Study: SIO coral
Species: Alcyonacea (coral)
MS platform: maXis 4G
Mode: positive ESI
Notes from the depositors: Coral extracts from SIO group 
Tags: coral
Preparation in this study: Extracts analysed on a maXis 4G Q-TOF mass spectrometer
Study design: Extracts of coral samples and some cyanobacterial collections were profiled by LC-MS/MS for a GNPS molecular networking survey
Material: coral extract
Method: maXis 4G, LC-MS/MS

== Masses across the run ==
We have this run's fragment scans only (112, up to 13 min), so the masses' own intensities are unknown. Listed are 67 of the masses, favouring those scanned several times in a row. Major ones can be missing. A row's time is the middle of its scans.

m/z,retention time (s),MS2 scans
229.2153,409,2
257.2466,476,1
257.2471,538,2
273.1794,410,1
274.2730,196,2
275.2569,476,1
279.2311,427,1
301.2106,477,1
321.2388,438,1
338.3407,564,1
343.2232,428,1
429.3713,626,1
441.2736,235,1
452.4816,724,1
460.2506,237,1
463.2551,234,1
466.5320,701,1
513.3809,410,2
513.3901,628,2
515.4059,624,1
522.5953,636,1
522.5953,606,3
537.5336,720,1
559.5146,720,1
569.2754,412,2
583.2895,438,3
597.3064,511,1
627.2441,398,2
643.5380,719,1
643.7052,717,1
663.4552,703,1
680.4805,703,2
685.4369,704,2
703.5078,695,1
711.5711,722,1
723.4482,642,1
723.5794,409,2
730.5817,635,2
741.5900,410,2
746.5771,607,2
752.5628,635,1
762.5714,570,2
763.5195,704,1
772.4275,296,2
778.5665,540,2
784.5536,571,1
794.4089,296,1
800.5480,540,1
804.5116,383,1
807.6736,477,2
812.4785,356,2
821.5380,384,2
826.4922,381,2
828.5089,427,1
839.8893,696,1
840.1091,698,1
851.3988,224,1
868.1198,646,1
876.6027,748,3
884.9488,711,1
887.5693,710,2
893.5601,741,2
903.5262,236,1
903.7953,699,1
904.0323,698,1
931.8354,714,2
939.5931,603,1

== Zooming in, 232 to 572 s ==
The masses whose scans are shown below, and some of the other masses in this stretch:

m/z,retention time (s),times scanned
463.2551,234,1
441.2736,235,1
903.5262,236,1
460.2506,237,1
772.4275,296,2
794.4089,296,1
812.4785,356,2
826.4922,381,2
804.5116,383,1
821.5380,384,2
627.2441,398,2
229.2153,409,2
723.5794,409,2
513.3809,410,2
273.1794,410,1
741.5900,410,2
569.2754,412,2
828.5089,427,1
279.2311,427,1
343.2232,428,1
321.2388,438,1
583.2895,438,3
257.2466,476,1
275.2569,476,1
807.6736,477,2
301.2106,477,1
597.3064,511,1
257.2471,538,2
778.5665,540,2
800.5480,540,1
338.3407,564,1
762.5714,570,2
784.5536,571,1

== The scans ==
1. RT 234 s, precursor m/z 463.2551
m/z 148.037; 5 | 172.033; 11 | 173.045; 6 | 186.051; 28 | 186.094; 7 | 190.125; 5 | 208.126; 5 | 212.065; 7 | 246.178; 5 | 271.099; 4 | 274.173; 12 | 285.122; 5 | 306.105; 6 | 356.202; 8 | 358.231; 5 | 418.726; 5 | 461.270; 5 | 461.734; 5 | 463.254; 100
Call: Best ion formula, uncertain: C26H36N2NaO4+. Another ion of the same compound would help confirm this.

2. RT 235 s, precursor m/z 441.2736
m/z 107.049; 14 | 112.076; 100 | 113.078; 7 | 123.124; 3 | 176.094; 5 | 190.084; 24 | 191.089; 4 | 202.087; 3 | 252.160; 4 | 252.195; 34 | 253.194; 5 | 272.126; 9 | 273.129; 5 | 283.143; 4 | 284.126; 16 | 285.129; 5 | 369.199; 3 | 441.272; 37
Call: Best ion formula, uncertain: C26H37N2O4+.
Peak formulas, by exact mass: m/z 107.049 C7H7O+; m/z 112.076 C6H10NO+; m/z 252.195 C15H26NO2+ (C11H11NO2 lost); m/z 253.194 C19H25+ (C7H12N2O4 lost); m/z 272.126 C16H18NO3+ (C10H19NO lost); m/z 284.126 C17H18NO3+ (C9H19NO lost); m/z 441.272 C26H37N2O4+ precursor

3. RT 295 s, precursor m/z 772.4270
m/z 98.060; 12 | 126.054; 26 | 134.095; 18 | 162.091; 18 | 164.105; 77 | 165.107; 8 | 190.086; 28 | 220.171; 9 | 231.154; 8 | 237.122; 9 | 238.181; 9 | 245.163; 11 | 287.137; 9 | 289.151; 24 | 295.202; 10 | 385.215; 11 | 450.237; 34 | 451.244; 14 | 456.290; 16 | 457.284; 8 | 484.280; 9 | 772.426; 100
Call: Likely formula C43H57N5O8 ([M+H]+, ion C43H58N5O8+). Likely class: Peptidomimetics.
Peak formulas, by exact mass: m/z 98.060 C5H8NO+; m/z 126.054 C6H8NO2+; m/z 134.095 C9H12N+; m/z 162.091 C10H12NO+; m/z 164.105 C8H12N4+•; m/z 190.086 C11H12NO2+; m/z 237.122 C12H17N2O3+; m/z 287.137 C16H19N2O3+; m/z 295.202 C16H27N2O3+; m/z 385.215 C27H29O2+; m/z 450.237 C26H32N3O4+; m/z 456.290 C31H38NO2+; m/z 457.284 C30H37N2O2+; m/z 484.280 C27H38N3O5+; m/z 772.426 C43H58N5O8+ precursor

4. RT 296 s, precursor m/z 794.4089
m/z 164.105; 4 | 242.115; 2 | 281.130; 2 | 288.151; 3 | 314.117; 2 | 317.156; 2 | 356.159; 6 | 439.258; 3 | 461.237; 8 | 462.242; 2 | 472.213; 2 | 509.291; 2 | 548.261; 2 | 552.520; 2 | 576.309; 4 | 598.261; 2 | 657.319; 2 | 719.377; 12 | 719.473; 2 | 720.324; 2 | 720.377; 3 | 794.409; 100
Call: Elutes with scan 3, and the two masses fit one molecule, C43H57N5O8, as [M+H]+ there and [M+Na]+ here. The ion is then C43H57N5NaO8+.
Peak formulas, by exact mass: m/z 164.105 C8H12N4+•; m/z 242.115 C13H17NNaO2+; m/z 314.117 C21H16NO2+; m/z 317.156 C13H26NaO7+; m/z 472.213 C21H31N5NaO6+; m/z 598.261 C31H37N5NaO6+ (C12H20O2 lost); m/z 719.377 C41H52N4NaO6+ (C2H5NO2 lost); m/z 720.324 C40H47N3NaO8+ (C3H10N2 lost); m/z 720.377 C42H50N5O6+; m/z 794.409 C43H57N5NaO8+ precursor

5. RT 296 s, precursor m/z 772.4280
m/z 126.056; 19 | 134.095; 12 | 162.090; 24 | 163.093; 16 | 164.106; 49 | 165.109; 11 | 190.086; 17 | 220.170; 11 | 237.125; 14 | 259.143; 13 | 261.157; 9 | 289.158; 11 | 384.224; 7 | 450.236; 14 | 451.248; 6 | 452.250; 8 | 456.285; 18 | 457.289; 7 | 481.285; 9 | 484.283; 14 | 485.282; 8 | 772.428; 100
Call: Likely formula C43H57N5O8 ([M+H]+, ion C43H58N5O8+).
Peak formulas, by exact mass: m/z 134.095 C9H12N+; m/z 162.090 C8H10N4+•; m/z 164.106 C10H14NO+; m/z 190.086 C11H12NO2+; m/z 237.125 C15H15N3+•; m/z 259.143 C15H19N2O2+; m/z 289.158 C21H21O+; m/z 384.224 C17H30N5O5+; m/z 452.250 C21H34N5O6+; m/z 456.285 C26H38N3O4+; m/z 481.285 C32H37N2O2+; m/z 484.283 C32H38NO3+; m/z 772.428 C43H58N5O8+ precursor

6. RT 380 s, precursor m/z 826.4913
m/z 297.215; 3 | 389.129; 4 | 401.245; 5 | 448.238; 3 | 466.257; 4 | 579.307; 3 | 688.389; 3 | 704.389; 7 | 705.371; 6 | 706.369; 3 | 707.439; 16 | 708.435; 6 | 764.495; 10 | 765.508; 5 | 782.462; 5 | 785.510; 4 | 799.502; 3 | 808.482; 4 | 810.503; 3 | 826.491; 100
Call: Likely formula C42H69N5O10 ([M+Na]+, ion C42H69N5NaO10+). Likely class: Peptidomimetics. Another ion of the same compound would help confirm this.
Peak formulas, by exact mass: m/z 297.215 C14H30N2NaO3+; m/z 764.495 C41H67N5NaO7+ (CH2O3 lost); m/z 782.462 C40H65N5NaO9+ (C2H4O lost); m/z 808.482 C42H67N5NaO9+ (H2O lost); m/z 826.491 C42H69N5NaO10+ precursor

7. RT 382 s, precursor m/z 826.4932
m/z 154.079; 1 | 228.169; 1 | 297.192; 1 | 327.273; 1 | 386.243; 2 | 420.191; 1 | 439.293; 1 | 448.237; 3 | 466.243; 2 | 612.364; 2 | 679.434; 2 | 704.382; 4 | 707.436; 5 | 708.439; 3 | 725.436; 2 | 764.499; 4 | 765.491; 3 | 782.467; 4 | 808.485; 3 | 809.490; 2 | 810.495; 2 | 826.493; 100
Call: Likely formula C42H69N5O10 ([M+Na]+, ion C42H69N5NaO10+). Another ion of the same compound would help confirm this.
Peak formulas, by exact mass: m/z 228.169 C11H22N3O2+; m/z 679.434 C36H64NaO10+ (C6H5N5 lost); m/z 808.485 C42H67N5NaO9+ (H2O lost); m/z 809.490 C42H68N5NaO9+•; m/z 826.493 C42H69N5NaO10+ precursor

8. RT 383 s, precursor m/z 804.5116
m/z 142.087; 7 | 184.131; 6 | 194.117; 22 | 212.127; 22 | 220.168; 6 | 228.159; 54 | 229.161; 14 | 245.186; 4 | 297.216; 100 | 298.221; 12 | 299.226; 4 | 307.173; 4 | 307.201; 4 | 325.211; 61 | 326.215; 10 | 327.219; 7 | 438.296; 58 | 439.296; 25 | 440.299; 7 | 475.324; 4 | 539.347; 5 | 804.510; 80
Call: Comes out with scan 6, and the two masses fit one molecule, C42H69N5O10, as [M+Na]+ there and [M+H]+ here. The ion is then C42H70N5O10+.
Peak formulas, by exact mass: m/z 194.117 C11H16NO2+; m/z 212.127 C11H18NO3+; m/z 228.159 C12H22NO3+; m/z 245.186 C12H25N2O3+; m/z 297.216 C16H29N2O3+; m/z 307.173 C14H27O7+; m/z 307.201 C17H27N2O3+; m/z 325.211 C17H29N2O4+; m/z 438.296 C23H40N3O5+; m/z 539.347 C32H47N2O5+; m/z 804.510 C42H70N5O10+ precursor
Structure candidates for C42H69N5O10 [M+H]+, most likely first: Viequeamide a, C#CCCCC1OC(=O)C(C(C)O)N=C(O)C(C(C)C)N(C)C(=O)C2CCCN2C(=O)C(C(C)CC)OC(=O)C(C(C)C)N(C)C(=O)C(C(C)C)N=C(O)C1(C)C: 44%; C#CCCCC1OC(=O)C(CC)NC(=O)C(C(C)C)N(C)C(=O)C2CCCN2C(=O)C(C(C)CC)OC(=O)C(C(C)C)N(C)C(=O)C(C(C)C)NC(=O)C1(C)CO (in silico): 5%; not listed: 51%

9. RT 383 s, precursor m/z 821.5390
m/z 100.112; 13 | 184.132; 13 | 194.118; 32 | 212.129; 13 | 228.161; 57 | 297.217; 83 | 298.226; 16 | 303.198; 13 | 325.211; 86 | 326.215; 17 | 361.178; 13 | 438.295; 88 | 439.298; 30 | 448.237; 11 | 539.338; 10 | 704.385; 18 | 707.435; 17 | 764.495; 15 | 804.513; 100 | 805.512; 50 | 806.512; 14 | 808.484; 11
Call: Elutes with scan 6, and together they fit one molecule, C42H69N5O10, as [M+Na]+ there and [M+NH4]+ here. That would make the ion C42H73N6O10+.
Peak formulas, by exact mass: m/z 100.112 C6H14N+; m/z 184.132 C10H18NO2+; m/z 194.118 C11H16NO2+; m/z 212.129 C14H16N2+•; m/z 228.161 C15H20N2+•; m/z 297.217 C16H29N2O3+; m/z 298.226 C19H28N3+; m/z 303.198 C22H25N+•; m/z 438.295 C23H40N3O5+; m/z 539.338 C22H47N6O9+; m/z 804.513 C42H70N5O10+ (NH3 lost); m/z 806.512 C41H70N6O10+•

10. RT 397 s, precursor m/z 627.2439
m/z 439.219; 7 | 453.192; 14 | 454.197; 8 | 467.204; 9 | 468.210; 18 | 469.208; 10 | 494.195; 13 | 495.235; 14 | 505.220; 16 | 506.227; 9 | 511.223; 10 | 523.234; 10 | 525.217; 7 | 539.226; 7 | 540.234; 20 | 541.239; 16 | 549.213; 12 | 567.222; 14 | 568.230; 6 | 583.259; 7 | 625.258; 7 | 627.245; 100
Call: Best ion formula, uncertain: C34H35N4O8+.
Peak formulas, by exact mass: m/z 468.210 C25H30N3O6+ (C9H5NO2 lost); m/z 494.195 C31H28NO5+ (C3H7N3O3 lost); m/z 506.227 C28H32N3O6+ (C6H3NO2 lost); m/z 511.223 C31H31N2O5+ (C3H4N2O3 lost); m/z 523.234 C31H31N4O4+ (C3H4O4 lost); m/z 539.226 C31H31N4O5+ (C3H4O3 lost); m/z 549.213 C32H29N4O5+ (C2H6O3 lost); m/z 567.222 C32H31N4O6+ (C2H4O2 lost); m/z 627.245 C34H35N4O8+ precursor
Structure candidates for C34H34N4O8 [M+H]+, most likely first: CC1=C(CCC(=O)O)c2cc3[nH]c(cc4nc(cc5cc(C)c(cc1n2)[nH]5)C(C)=C4CCC(=O)O)c(CC(=O)O)c3CCC(=O)O: 9%; C=C(O)c1c2[nH]c(c1C)C=c1[nH]c(c(CCC(=O)O)c1C)=Cc1[nH]c(c(C(=O)O)c1CCC(=O)O)C=c1[nH]c(c(C)c1C(C)=O)=C2 (in silico): 5%; C=C(O)c1c2[nH]c(c1C)C=c1[nH]c(c(CCC(=O)O)c1C(=O)O)=Cc1[nH]c(c(C)c1CCC(=O)O)C=c1[nH]c(c(C)c1C(C)=O)=C2 (in silico): 4%; not listed: 82%

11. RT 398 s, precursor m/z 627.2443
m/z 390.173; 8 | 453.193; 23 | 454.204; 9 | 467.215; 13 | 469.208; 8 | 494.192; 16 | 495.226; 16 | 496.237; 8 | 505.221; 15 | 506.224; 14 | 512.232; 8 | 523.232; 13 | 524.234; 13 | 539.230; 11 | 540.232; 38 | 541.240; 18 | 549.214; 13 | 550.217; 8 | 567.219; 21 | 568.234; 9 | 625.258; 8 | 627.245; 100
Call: Best ion formula, uncertain: C34H35N4O8+.
Peak formulas, by exact mass: m/z 467.215 C26H31N2O6+ (C8H4N2O2 lost); m/z 495.226 C31H31N2O4+ (C3H4N2O4 lost); m/z 496.237 C31H32N2O4+•; m/z 539.230 C31H31N4O5+ (C3H4O3 lost); m/z 549.214 C32H29N4O5+ (C2H6O3 lost); m/z 550.217 C29H32N3O8+ (C5H3N lost); m/z 567.219 C32H31N4O6+ (C2H4O2 lost); m/z 627.245 C34H35N4O8+ precursor

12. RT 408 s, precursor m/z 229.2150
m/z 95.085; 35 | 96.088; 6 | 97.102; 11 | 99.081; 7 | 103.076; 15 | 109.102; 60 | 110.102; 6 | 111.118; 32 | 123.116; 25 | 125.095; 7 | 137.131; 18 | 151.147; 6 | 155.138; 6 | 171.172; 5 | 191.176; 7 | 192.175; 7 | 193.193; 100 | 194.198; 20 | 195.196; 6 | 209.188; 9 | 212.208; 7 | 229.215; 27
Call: Best ion formula, uncertain: C14H29O2+. The call may need more than this one scan.

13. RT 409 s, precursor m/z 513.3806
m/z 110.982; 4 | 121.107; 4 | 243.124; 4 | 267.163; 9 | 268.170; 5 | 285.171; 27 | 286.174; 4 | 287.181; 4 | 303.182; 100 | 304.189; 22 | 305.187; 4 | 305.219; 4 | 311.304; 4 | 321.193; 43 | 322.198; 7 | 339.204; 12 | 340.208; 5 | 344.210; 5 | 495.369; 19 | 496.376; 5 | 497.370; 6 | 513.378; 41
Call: Losses from the precursor: H2O to 495.369. Candidate ion formulas, none certain: C29H54ClN2O3+, score 0.10. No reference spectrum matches.

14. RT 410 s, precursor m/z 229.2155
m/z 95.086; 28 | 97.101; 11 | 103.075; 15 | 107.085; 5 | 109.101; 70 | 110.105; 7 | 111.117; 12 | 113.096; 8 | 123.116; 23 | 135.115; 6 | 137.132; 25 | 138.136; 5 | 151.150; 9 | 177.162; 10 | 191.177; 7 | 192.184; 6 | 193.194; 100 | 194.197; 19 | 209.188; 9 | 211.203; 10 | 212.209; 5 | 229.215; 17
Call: Likely formula C14H28O2 ([M+H]+, ion C14H29O2+).
Peak formulas, by exact mass: m/z 95.086 C7H11+; m/z 97.101 C7H13+ (C7H16O2 lost); m/z 103.075 C5H11O2+ (C9H18 lost); m/z 107.085 C8H11+; m/z 109.101 C8H13+; m/z 111.117 C8H15+ (C6H14O2 lost); m/z 113.096 C7H13O+ (C7H16O lost); m/z 123.116 C9H15+; m/z 177.162 C13H21+; m/z 193.194 C14H25+ (2 H2O lost); m/z 229.215 C14H29O2+ precursor

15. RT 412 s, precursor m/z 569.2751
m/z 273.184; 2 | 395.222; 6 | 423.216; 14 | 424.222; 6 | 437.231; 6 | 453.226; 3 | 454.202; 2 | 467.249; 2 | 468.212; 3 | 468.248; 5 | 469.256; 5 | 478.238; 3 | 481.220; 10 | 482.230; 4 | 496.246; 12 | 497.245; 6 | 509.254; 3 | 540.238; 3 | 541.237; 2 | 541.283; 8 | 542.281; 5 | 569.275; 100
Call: Losses from the precursor: C2H4O2 to 509.254, C5H8O4 to 437.231, C6H10O4 to 423.216. No formula scored well. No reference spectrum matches.

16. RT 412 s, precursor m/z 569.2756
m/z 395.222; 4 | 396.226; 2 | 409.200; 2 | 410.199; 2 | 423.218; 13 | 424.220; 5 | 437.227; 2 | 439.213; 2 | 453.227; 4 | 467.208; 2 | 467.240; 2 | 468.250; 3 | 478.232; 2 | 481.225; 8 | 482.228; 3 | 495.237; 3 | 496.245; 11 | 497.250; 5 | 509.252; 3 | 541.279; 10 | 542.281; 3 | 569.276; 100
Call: Losses from the precursor: CO to 541.279, C2H4O2 to 509.252, C6H10O4 to 423.218. No formula scored well. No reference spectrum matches.

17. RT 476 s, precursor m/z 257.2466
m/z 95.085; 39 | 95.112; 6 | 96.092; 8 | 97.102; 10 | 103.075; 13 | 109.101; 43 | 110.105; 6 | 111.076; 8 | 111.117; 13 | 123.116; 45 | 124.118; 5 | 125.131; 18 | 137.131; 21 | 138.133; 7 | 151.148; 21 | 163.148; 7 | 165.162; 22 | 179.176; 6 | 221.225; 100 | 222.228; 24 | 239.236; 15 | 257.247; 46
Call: Composition C16H33O2+; not identified further.
Peak formulas, by exact mass: m/z 95.085 C7H11+; m/z 103.075 C5H11O2+ (C11H22 lost); m/z 109.101 C8H13+; m/z 111.117 C8H15+ (C8H18O2 lost); m/z 123.116 C9H15+; m/z 137.131 C10H17+; m/z 221.225 C16H29+ (2 H2O lost); m/z 239.236 C16H31O+ (H2O lost); m/z 257.247 C16H33O2+ precursor

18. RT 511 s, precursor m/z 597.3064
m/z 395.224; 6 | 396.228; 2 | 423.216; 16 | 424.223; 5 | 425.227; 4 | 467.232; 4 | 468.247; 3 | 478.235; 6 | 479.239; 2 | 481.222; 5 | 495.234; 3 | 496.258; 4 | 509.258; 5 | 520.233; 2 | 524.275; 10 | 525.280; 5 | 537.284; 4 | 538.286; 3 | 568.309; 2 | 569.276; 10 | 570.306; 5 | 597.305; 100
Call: Ion C33H38FN8O2+; neutral C33H37FN8O2, RDBE 19; structure open.
Peak formulas, by exact mass: m/z 468.247 C27H30N7O+ (C6H8FNO lost); m/z 481.222 C27H26FN8+ (C6H12O2 lost); m/z 495.234 C28H29N7O2+•; m/z 496.258 C29H32N6O2+•; m/z 509.258 C29H30FN8+ (C4H8O2 lost); m/z 524.275 C30H34N7O2+ (C3H4FN lost); m/z 537.284 C31H34FN8+ (C2H4O2 lost); m/z 538.286 C32H35FN6O+•; m/z 569.276 C31H34FN8O2+ (C2H4 lost); m/z 597.305 C33H38FN8O2+ precursor

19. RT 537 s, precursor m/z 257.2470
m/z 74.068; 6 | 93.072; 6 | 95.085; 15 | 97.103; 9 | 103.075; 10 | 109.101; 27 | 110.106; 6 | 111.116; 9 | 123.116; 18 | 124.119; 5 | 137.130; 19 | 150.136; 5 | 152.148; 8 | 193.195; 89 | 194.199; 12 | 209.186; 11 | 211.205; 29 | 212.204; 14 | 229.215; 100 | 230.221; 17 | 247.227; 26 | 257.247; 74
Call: Likely formula C16H32O2 ([M+H]+, ion C16H33O2+).
Peak formulas, by exact mass: m/z 95.085 C7H11+; m/z 103.075 C5H11O2+ (C11H22 lost); m/z 109.101 C8H13+; m/z 111.116 C8H15+ (C8H18O2 lost); m/z 123.116 C9H15+; m/z 193.195 C14H25+; m/z 211.205 C14H27O+ (C2H6O lost); m/z 229.215 C14H29O2+ (C2H4 lost); m/z 257.247 C16H33O2+ precursor

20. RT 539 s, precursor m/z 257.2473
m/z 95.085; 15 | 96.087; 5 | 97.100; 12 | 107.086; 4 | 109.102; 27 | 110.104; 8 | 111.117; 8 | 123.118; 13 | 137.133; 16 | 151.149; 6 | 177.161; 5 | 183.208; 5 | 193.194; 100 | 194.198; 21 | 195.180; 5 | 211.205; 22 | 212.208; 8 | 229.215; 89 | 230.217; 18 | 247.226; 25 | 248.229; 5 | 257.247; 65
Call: Likely formula C16H32O2 ([M+H]+, ion C16H33O2+).
Peak formulas, by exact mass: m/z 95.085 C7H11+; m/z 97.100 C7H13+ (C9H20O2 lost); m/z 107.086 C8H11+; m/z 111.117 C8H15+ (C8H18O2 lost); m/z 193.194 C14H25+; m/z 211.205 C14H27O+ (C2H6O lost); m/z 229.215 C14H29O2+ (C2H4 lost); m/z 257.247 C16H33O2+ precursor

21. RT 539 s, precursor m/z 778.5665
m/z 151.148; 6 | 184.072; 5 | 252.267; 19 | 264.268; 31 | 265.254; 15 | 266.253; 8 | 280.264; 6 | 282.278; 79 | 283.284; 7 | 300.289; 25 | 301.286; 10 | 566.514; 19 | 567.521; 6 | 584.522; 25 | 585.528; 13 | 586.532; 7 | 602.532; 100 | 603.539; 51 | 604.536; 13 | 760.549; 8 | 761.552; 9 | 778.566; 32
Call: Losses from the precursor: C6H8O6 to 602.532. Low-mass fragments fit 151.148 C11H19+. No formula scored well. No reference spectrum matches.

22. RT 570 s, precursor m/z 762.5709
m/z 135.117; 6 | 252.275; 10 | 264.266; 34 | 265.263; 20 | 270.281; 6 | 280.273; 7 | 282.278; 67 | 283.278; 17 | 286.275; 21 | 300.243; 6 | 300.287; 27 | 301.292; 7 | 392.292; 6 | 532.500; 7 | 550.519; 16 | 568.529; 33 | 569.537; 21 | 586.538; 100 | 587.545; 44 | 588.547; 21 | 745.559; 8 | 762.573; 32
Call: Losses from the precursor: C6H8O6 to 586.538. Low-mass fragments fit 135.117 C10H15+. No formula scored well. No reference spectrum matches.

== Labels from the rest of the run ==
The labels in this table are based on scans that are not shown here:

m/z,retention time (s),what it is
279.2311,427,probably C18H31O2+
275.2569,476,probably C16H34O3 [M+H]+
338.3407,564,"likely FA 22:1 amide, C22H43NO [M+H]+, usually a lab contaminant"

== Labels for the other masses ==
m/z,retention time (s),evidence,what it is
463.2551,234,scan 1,tentatively C26H36N2NaO4+
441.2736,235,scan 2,tentatively C26H37N2O4+
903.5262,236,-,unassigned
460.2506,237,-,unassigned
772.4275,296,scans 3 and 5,probably C43H57N5O8 [M+H]+
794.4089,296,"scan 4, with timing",probably [M+Na]+ of the molecule that gives 772.4275 (C43H57N5O8)
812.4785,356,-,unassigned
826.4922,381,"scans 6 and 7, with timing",probably [M+Na]+ of the molecule that gives 804.5116 (C42H69N5O10)
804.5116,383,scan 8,probably C42H69N5O10 [M+H]+
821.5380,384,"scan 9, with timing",probably [M+NH4]+ of the molecule that gives 804.5116 (C42H69N5O10)
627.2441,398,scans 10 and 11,tentatively C34H35N4O8+
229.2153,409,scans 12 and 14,probably C14H28O2 [M+H]+
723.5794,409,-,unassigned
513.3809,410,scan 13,unassigned
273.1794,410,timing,probably [M+2Na-H]+ of the molecule that gives 229.2153 (C14H28O2)
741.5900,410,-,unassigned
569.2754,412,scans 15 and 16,unassigned
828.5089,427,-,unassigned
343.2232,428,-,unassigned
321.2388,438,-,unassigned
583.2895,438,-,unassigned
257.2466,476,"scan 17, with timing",probably [M+H-H2O]+ of the molecule that gives 275.2569 (C16H34O3)
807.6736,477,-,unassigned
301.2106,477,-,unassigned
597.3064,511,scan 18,C33H38FN8O2+
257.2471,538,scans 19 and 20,probably C16H32O2 [M+H]+
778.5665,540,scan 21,unassigned
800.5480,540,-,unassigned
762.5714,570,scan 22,unassigned
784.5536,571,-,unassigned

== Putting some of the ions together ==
- At 296 s, 2 masses probably come from one molecule, C43H57N5O8: 772.4275 [M+H]+ and 794.4089 [M+Na]+.
- At 383 s, 3 masses probably come from one molecule, C42H69N5O10: 804.5116 [M+H]+, 826.4922 [M+Na]+ and 821.5380 [M+NH4]+.
- At 409 s, 2 masses probably come from one molecule, C14H28O2: 229.2153 [M+H]+ and 273.1794 [M+2Na-H]+.
- At 476 s, 2 masses probably come from one molecule, C16H34O3: 275.2569 [M+H]+ and 257.2466 [M+H-H2O]+.